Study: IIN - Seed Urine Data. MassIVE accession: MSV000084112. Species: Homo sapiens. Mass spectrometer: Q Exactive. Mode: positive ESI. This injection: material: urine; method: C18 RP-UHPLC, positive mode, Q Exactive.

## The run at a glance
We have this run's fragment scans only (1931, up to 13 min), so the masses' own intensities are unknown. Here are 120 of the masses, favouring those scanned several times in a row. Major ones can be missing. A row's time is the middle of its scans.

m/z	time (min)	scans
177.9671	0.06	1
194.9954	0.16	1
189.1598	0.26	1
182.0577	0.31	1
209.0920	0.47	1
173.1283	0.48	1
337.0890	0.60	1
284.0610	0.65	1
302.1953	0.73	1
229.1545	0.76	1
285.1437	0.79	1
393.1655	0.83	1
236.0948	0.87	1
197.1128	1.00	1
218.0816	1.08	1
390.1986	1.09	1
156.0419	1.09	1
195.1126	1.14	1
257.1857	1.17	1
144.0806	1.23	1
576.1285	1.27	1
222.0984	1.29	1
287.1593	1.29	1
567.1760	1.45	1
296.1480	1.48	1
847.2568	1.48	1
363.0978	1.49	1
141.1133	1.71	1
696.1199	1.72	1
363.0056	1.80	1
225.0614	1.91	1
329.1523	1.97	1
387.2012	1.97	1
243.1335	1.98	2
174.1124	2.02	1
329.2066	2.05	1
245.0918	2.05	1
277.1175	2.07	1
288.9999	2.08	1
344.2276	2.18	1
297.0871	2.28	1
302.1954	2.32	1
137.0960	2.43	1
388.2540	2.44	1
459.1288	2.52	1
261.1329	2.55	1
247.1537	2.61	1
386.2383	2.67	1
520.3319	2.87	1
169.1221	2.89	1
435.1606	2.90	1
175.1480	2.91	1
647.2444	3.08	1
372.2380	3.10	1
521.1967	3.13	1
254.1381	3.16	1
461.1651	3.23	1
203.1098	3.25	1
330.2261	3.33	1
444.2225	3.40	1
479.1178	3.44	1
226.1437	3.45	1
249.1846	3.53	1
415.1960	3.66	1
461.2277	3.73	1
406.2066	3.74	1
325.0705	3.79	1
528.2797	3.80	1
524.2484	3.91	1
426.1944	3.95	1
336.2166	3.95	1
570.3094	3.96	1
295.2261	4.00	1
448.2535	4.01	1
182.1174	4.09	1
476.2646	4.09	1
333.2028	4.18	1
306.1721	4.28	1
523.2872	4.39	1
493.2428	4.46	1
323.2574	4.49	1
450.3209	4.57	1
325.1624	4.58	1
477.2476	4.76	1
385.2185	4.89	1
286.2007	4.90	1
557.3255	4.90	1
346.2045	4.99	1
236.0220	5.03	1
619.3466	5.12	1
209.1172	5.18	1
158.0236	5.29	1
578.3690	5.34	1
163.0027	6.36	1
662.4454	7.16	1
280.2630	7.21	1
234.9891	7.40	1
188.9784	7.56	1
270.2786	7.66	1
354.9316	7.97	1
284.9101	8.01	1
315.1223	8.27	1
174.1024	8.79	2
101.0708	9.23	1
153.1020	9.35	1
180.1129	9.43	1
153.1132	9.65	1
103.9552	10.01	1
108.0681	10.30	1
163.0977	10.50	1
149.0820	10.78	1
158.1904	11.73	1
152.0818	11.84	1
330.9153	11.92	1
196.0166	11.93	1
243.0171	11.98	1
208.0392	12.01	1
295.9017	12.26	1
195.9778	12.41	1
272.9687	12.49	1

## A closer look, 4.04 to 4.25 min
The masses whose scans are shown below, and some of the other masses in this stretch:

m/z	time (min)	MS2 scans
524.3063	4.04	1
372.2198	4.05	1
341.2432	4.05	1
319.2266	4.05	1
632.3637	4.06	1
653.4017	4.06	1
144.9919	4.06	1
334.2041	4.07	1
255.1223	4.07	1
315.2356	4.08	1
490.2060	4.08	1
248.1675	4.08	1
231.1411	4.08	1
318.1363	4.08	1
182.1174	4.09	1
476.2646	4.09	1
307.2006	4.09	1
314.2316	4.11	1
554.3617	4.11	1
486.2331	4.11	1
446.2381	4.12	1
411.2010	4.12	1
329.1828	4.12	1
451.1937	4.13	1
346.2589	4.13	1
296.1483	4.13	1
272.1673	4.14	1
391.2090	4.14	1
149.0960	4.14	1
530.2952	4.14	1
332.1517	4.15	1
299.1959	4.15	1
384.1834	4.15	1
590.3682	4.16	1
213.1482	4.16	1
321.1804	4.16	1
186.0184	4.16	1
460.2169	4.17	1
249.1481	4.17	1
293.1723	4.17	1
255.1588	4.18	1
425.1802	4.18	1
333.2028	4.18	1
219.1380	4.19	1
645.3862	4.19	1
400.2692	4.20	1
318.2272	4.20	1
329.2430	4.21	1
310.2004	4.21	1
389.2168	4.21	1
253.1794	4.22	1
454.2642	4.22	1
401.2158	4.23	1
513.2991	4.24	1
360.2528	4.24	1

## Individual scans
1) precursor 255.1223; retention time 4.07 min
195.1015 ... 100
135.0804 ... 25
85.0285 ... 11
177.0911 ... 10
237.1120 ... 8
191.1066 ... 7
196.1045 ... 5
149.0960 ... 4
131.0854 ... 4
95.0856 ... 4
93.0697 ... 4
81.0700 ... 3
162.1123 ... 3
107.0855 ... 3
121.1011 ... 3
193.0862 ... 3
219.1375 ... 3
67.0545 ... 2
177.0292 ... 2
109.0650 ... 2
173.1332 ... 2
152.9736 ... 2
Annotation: Assigned product ions: 195.1015 C11H15O3+, 135.0804 C9H11O+. Likely formula C13H18O5 ([M+H]+, ion C13H19O5+). (p = 0.94).
Possible structures for C13H18O5 [M+H]+ (probability): 3,4-dimethyl-5-carboxyethyl-2-furanbutanoic acid, Cc1c(CCCC(=O)O)oc(CCC(=O)O)c1C 0.35; 4-methyl-5-carboxyethyl-2-furanpentanoic acid, Cc1cc(CCCCC(=O)O)oc1CCC(=O)O 0.10; other 0.55

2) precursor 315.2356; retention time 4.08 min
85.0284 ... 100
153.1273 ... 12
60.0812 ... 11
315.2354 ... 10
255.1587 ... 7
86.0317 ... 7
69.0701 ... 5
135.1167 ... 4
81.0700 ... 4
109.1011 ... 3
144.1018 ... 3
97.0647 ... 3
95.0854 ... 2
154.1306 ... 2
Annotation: Best ion formula, uncertain: C17H32NO4+. The selected precursor is its M+1 isotope peak. (p = 0.78)

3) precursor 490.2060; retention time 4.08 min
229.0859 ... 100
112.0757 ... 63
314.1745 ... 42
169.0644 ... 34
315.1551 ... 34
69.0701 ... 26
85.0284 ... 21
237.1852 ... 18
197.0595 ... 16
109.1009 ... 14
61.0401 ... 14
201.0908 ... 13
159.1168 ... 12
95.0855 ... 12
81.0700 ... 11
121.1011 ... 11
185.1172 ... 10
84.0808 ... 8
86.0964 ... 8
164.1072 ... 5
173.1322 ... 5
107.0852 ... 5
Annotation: Likely formula C25H31NO9 ([M+H]+, ion C25H32NO9+). (p = 0.83).
Possible structures for C25H31NO9 [M+H]+ (probability): COc1cc(C=CC=CC=CC(=O)N2CCCCC2)ccc1OC1OC(C(=O)O)C(O)C(O)C1O (in silico) 0.15; other 0.85

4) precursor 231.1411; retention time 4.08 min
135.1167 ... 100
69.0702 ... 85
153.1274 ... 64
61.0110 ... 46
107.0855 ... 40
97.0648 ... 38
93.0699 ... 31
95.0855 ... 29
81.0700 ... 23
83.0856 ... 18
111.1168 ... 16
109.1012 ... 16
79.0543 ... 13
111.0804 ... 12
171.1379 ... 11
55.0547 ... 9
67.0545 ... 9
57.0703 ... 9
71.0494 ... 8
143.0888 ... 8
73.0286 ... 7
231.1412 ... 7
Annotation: Composition C12H23O2S+; not identified further. (p = 0.99)

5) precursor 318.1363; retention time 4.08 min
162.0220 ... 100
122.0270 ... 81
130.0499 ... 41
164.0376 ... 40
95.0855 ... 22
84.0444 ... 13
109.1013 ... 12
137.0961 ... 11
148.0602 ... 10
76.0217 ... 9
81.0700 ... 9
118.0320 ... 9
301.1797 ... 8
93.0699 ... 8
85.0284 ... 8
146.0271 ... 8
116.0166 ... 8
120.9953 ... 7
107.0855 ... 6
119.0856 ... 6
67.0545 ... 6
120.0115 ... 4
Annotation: Assigned product ions: 162.0220 C5H8NO3S+, 122.0270 C3H8NO2S+. Best ion formula, uncertain: C14H24NO5S+. (p = 0.53)

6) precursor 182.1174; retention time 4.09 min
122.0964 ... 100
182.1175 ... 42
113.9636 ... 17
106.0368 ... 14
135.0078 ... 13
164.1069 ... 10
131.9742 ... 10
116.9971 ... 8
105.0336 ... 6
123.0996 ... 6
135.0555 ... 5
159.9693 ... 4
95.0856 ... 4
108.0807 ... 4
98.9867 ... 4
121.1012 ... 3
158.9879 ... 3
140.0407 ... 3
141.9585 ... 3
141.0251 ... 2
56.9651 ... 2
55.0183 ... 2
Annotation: Likely formula C10H15NO2 ([M+H]+, ion C10H16NO2+). A better scan would help confirm this. (p = 0.92).
Possible structures for C10H15NO2 [M+H]+ (probability): 3-(2,4,5-trimethyl-1H-pyrrol-3-yl)propanoic acid, Cc1[nH]c(C)c(CCC(=O)O)c1C 0.12; 3-(3,4,5-trimethyl-1H-pyrrol-2-yl)propanoic acid, Cc1[nH]c(CCC(=O)O)c(C)c1C 0.06; other 0.82

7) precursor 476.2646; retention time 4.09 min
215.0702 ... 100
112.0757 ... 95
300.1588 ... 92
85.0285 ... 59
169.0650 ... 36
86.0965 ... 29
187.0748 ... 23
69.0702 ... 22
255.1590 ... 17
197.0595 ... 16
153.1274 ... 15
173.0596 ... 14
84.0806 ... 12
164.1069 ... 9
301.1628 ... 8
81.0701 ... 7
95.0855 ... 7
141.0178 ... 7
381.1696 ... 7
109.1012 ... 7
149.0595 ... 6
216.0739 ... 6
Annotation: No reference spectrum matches. Formula candidates: C26H38NO7+ 0.63. Assuming C26H38NO7+: assigned ions: 300.1588 C18H22NO3+, 215.0702 C13H11O3+, 85.0285 C4H5O2+.

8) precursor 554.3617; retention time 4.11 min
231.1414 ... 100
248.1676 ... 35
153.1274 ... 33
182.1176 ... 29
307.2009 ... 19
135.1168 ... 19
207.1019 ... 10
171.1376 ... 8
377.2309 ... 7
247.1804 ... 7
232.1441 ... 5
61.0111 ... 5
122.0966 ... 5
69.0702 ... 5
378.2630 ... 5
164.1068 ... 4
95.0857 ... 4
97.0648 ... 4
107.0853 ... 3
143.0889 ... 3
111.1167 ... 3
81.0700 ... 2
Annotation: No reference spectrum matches. Formula candidates: C29H52N3O5S+ 0.08. Low-mass fragments fit 153.1274 C10H17O+, 135.1168 C10H15+.

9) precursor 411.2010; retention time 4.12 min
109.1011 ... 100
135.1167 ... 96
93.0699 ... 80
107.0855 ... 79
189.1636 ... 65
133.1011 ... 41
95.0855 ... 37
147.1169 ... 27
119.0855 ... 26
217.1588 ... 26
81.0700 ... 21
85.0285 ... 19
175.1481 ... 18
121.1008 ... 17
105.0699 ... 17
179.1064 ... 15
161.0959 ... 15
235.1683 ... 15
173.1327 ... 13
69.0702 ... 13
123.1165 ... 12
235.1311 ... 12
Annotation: Best ion formula, uncertain: C21H31O8+. (p = 0.81)

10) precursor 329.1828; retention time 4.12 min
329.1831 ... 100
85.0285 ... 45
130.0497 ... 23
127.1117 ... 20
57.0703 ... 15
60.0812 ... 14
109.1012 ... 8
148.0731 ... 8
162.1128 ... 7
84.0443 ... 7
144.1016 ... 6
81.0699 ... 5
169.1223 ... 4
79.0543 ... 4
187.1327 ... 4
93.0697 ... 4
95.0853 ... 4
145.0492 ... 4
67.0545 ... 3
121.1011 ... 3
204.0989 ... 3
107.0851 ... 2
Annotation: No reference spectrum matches. No confident formula. Low-mass fragments fit 130.0497 C5H8NO3+, 127.1117 C8H15O+, 85.0285 C4H5O2+, 60.0812 C3H10N+, 57.0703 C4H9+.

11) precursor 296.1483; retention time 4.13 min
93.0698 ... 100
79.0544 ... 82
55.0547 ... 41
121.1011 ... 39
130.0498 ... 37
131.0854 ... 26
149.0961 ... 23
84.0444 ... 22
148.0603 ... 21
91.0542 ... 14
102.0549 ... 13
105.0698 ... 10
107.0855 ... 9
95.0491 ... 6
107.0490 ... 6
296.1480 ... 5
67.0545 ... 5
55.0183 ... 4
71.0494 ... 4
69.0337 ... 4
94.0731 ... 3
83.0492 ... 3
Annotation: Assigned product ions: 121.1011 C9H13+, 93.0698 C7H9+, 79.0544 C6H7+, 55.0547 C4H7+. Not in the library, but it fragments like FA 10:3 amide of glutamine offset by +0.9840 = +O -HN. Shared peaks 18, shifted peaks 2. Ion C15H22NO5+, neutral C15H21NO5. Treat the relationship as a lead only.

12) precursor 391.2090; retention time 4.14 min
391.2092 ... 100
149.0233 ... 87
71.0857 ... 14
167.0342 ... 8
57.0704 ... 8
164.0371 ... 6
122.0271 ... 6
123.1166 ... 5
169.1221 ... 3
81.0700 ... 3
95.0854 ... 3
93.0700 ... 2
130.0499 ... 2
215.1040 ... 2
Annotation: Likely formula C20H32O6 ([M+Na]+, ion C20H32NaO6+). A better scan would help confirm this. (p = 0.84)

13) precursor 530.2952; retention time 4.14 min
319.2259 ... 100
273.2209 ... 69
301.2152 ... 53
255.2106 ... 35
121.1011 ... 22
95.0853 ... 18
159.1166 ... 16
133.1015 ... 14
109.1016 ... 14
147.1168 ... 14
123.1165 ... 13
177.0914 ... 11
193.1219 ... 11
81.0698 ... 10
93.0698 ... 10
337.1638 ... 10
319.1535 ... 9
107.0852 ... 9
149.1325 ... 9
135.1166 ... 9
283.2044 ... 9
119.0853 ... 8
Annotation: Assigned ions: 319.2259 C20H31O3+, 273.2209 C19H29O+. Likely formula C26H40O10 ([M+NH4]+, ion C26H44NO10+). (p = 0.97)

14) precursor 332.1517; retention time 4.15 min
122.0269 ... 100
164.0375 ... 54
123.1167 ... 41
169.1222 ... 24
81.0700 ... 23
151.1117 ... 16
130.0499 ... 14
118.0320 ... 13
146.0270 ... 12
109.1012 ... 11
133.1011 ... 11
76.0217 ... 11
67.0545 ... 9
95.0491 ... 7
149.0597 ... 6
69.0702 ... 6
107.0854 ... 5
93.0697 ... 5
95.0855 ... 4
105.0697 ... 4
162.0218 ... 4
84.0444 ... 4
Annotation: Fragments: 164.0375 C5H10NO3S+, 123.1167 C9H15+, 122.0269 C3H8NO2S+. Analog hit: 2-hydroxy-3-(10-methyl-2,7-dioxooxecan-5-yl)sulfanylpropanoic acid | CC1CCC(=O)CC(SCC(O)C(=O)O)CCC(=O)O1 | [M+CH3CN+H]+ | delta -13.9793 | +H2 -O. (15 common, 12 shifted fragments) That gives C13H22O5S ([M+CH3CN+H]+). The formula is firmer than the structure.

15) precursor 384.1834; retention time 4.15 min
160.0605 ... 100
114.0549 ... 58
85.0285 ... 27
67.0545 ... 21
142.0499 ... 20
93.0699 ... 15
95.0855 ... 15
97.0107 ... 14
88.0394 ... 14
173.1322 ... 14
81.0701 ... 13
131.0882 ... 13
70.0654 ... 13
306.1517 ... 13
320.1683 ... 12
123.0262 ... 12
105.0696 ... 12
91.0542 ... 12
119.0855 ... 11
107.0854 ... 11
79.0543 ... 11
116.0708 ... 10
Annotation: Best ion formula, uncertain: C19H30NO5S+. This ion alone may not settle the call. (p = 0.68)

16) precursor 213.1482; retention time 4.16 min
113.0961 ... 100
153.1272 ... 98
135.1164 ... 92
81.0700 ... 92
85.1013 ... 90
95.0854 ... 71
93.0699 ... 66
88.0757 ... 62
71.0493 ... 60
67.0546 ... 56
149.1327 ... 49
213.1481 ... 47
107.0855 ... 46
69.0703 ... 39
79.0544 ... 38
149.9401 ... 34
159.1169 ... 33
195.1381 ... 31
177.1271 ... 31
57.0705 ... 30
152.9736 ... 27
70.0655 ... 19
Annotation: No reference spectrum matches. No confident formula. Neutral losses: H2O to 195.1381, 3 H2O to 159.1169, C2H4O2 to 153.1272, CH2O2 + H2O to 149.1327. Low-mass fragments fit 153.1272 C10H17O+, 135.1164 C10H15+, 113.0961 C7H13O+, 85.1013 C6H13+, 81.0700 C6H9+.

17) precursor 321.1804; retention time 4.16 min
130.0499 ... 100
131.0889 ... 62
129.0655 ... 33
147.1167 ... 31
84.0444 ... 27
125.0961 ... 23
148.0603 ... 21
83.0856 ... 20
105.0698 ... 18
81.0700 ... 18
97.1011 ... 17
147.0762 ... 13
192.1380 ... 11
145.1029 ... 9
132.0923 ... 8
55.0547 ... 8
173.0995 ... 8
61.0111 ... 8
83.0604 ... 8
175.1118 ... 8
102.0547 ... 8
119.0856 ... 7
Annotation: Best ion formula, uncertain: C17H25N2O4+. This spectrum alone may not be enough to confirm it. (p = 0.64)

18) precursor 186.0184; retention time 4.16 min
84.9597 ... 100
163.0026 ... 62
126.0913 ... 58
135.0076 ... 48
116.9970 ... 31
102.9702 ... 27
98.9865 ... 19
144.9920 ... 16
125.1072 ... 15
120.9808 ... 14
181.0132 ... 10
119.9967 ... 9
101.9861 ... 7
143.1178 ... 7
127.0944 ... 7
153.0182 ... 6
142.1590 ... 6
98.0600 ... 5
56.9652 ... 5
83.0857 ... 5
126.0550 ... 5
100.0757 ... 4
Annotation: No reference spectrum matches. No confident formula.

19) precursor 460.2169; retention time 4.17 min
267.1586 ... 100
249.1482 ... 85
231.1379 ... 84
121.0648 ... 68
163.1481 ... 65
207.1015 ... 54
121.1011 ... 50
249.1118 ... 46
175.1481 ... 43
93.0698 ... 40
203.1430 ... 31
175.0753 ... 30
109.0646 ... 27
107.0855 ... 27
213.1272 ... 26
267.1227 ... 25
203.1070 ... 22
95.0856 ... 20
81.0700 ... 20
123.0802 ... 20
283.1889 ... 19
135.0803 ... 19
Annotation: Likely formula C21H30O10 ([M+NH4]+, ion C21H34NO10+). (p = 0.99)

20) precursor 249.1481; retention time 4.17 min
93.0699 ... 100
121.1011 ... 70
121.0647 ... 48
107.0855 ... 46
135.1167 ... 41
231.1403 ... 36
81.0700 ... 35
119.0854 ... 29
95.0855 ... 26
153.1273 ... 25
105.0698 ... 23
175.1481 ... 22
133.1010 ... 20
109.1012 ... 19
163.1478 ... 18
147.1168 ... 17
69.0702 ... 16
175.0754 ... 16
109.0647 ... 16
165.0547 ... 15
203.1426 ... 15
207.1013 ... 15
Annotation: Composition C15H21O3+; not identified further. (p = 1.00)

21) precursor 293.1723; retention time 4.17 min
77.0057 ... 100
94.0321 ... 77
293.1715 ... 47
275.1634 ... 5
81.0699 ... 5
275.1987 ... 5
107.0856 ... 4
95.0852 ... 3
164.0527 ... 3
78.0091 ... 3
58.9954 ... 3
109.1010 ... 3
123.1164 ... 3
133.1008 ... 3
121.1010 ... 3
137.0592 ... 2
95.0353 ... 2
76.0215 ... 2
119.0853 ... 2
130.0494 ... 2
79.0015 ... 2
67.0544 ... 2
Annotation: Best ion formula, uncertain: C15H26NaO4+. This ion alone may not settle the call. Much of the strong signal is not assigned to this ion.

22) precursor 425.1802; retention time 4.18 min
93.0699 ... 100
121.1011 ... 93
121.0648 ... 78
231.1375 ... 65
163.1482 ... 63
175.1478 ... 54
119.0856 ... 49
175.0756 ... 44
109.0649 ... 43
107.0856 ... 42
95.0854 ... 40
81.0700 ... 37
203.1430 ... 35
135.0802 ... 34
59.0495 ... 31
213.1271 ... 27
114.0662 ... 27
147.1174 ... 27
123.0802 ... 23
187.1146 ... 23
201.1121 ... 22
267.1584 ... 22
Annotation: Comes out with scan 19, and the two masses fit one molecule, C21H30O10, as [M+NH4]+ there and [M+H-H2O]+ here. The ion is then C21H29O9+.

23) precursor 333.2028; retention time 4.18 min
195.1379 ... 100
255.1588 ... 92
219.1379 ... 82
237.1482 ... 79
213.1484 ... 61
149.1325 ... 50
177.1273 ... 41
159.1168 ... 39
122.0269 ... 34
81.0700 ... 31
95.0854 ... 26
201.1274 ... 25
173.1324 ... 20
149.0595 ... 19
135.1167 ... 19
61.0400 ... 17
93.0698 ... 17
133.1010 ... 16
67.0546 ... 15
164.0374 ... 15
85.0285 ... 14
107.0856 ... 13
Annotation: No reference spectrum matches. Formula candidates: C15H29N2O6+ 0.57; C18H30NaO4+ 0.24. If right, neutral C15H28N2O6, [M+H]+. Assuming C15H29N2O6+: peaks explained: 255.1588 C14H23O4+, 237.1482 C14H21O3+, 219.1379 C14H19O2+, 213.1484 C12H21O3+, 195.1379 C12H19O2+, 149.1325 C11H17+.

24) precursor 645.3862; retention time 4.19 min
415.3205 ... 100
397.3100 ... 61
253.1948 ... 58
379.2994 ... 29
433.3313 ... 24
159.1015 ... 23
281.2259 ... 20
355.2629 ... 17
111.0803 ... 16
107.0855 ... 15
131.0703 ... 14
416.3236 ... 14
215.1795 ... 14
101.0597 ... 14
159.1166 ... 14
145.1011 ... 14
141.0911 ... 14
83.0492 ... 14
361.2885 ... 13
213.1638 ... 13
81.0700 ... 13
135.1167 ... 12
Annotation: Best ion formula, uncertain: C33H57O12+. (p = 0.59)

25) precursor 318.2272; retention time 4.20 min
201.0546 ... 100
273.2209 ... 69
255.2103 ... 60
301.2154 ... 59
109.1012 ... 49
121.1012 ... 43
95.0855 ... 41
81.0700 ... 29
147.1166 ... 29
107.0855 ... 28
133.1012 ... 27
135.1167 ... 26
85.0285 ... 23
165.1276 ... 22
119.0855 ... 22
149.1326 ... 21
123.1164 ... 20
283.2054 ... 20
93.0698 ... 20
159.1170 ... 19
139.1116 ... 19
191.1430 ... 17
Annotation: Likely formula C16H28O5 ([M+NH4]+, ion C16H32NO5+). A better scan would help confirm this. (p = 0.75)

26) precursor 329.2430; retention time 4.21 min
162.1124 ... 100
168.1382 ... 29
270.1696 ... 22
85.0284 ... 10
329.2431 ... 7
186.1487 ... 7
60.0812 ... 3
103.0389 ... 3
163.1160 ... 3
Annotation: Assigned product ions: 270.1696 C14H24NO4+, 168.1382 C10H18NO+, 162.1124 C7H16NO3+, 85.0284 C4H5O2+. Best ion formula, uncertain: C17H33N2O4+. (p = 0.68).
Possible structures for C17H32N2O4 [M+H]+ (probability): C[N+](C)(C)CC(CC(=O)[O-])OC(=O)CC1(CCN)CCCCC1 (in silico) 0.09; CCCCCCCC(=N)CC(=O)OC(CC(=O)[O-])C[N+](C)(C)C (in silico) 0.05; other 0.86

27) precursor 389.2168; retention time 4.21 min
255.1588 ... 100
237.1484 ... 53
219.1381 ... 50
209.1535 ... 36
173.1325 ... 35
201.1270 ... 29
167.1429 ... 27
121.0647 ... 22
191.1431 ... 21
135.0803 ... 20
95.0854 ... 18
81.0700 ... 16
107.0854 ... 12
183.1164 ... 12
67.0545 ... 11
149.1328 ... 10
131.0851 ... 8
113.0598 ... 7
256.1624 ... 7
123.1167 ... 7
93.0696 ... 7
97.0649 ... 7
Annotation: Likely formula C19H32O8 ([M+H]+, ion C19H33O8+). (p = 0.97)

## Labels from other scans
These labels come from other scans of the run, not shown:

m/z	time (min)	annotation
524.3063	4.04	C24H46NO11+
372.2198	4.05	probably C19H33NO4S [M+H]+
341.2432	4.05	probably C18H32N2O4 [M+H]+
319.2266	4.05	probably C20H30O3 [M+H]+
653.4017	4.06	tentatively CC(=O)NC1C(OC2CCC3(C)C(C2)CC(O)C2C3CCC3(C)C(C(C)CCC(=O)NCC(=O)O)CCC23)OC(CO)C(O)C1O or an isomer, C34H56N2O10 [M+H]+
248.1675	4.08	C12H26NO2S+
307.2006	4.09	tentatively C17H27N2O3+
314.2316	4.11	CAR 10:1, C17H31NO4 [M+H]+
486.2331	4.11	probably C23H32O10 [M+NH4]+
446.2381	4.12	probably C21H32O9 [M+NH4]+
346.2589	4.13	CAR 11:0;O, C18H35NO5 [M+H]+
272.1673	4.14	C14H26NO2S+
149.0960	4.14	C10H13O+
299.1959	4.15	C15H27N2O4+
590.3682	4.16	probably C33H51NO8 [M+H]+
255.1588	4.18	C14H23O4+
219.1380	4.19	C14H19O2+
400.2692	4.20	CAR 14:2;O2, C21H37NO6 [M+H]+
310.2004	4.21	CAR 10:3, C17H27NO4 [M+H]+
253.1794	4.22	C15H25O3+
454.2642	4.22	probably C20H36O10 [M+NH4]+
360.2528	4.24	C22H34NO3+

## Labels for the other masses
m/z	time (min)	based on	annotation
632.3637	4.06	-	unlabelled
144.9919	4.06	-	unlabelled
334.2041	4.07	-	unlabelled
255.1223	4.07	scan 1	probably C13H18O5 [M+H]+
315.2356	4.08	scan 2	perhaps an isotope peak of C17H32NO4+
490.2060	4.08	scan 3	probably C25H31NO9 [M+H]+
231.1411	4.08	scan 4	C12H23O2S+
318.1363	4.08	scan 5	tentatively C14H24NO5S+
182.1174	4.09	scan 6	probably C10H15NO2 [M+H]+
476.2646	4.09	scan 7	unlabelled
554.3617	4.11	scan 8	unlabelled
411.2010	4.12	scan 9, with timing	probably [M+H-H2O]+ of the molecule that gives 446.2381 (C21H32O9)
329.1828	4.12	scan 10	unlabelled
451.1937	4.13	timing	probably [M+Na]+ of the molecule that gives 446.2381 (C21H32O9)
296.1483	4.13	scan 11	C15H22NO5+
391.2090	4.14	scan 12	probably C20H32O6 [M+Na]+
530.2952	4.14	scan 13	probably C26H40O10 [M+NH4]+
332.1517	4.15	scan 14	probably C13H22O5S [M+CH3CN+H]+
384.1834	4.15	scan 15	tentatively C19H30NO5S+
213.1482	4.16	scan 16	unlabelled
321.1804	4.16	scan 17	tentatively C17H25N2O4+
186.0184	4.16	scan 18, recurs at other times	unlabelled (perhaps background, or a peak's tail)
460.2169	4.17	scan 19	probably C21H30O10 [M+NH4]+
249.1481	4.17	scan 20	C15H21O3+
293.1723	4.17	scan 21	tentatively C15H26NaO4+ (the spectrum may be mixed)
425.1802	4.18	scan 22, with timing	probably [M+H-H2O]+ of the molecule that gives 460.2169 (C21H30O10)
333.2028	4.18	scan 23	unlabelled
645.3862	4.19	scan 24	tentatively C33H57O12+
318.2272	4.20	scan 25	probably C16H28O5 [M+NH4]+
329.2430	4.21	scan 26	tentatively C17H33N2O4+
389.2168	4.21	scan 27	probably C19H32O8 [M+H]+
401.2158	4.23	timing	probably [M+H-2H2O]+ of the molecule that gives 454.2642 (C20H36O10)
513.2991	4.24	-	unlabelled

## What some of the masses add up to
- At 4.12 min, 3 masses probably come from one molecule, C21H32O9: 446.2381 [M+NH4]+, 451.1937 [M+Na]+ and 411.2010 [M+H-H2O]+.
- At 4.17 min, 2 masses probably come from one molecule, C21H30O10: 460.2169 [M+NH4]+ and 425.1802 [M+H-H2O]+.
- At 4.22 min, 2 masses probably come from one molecule, C20H36O10: 454.2642 [M+NH4]+ and 401.2158 [M+H-2H2O]+.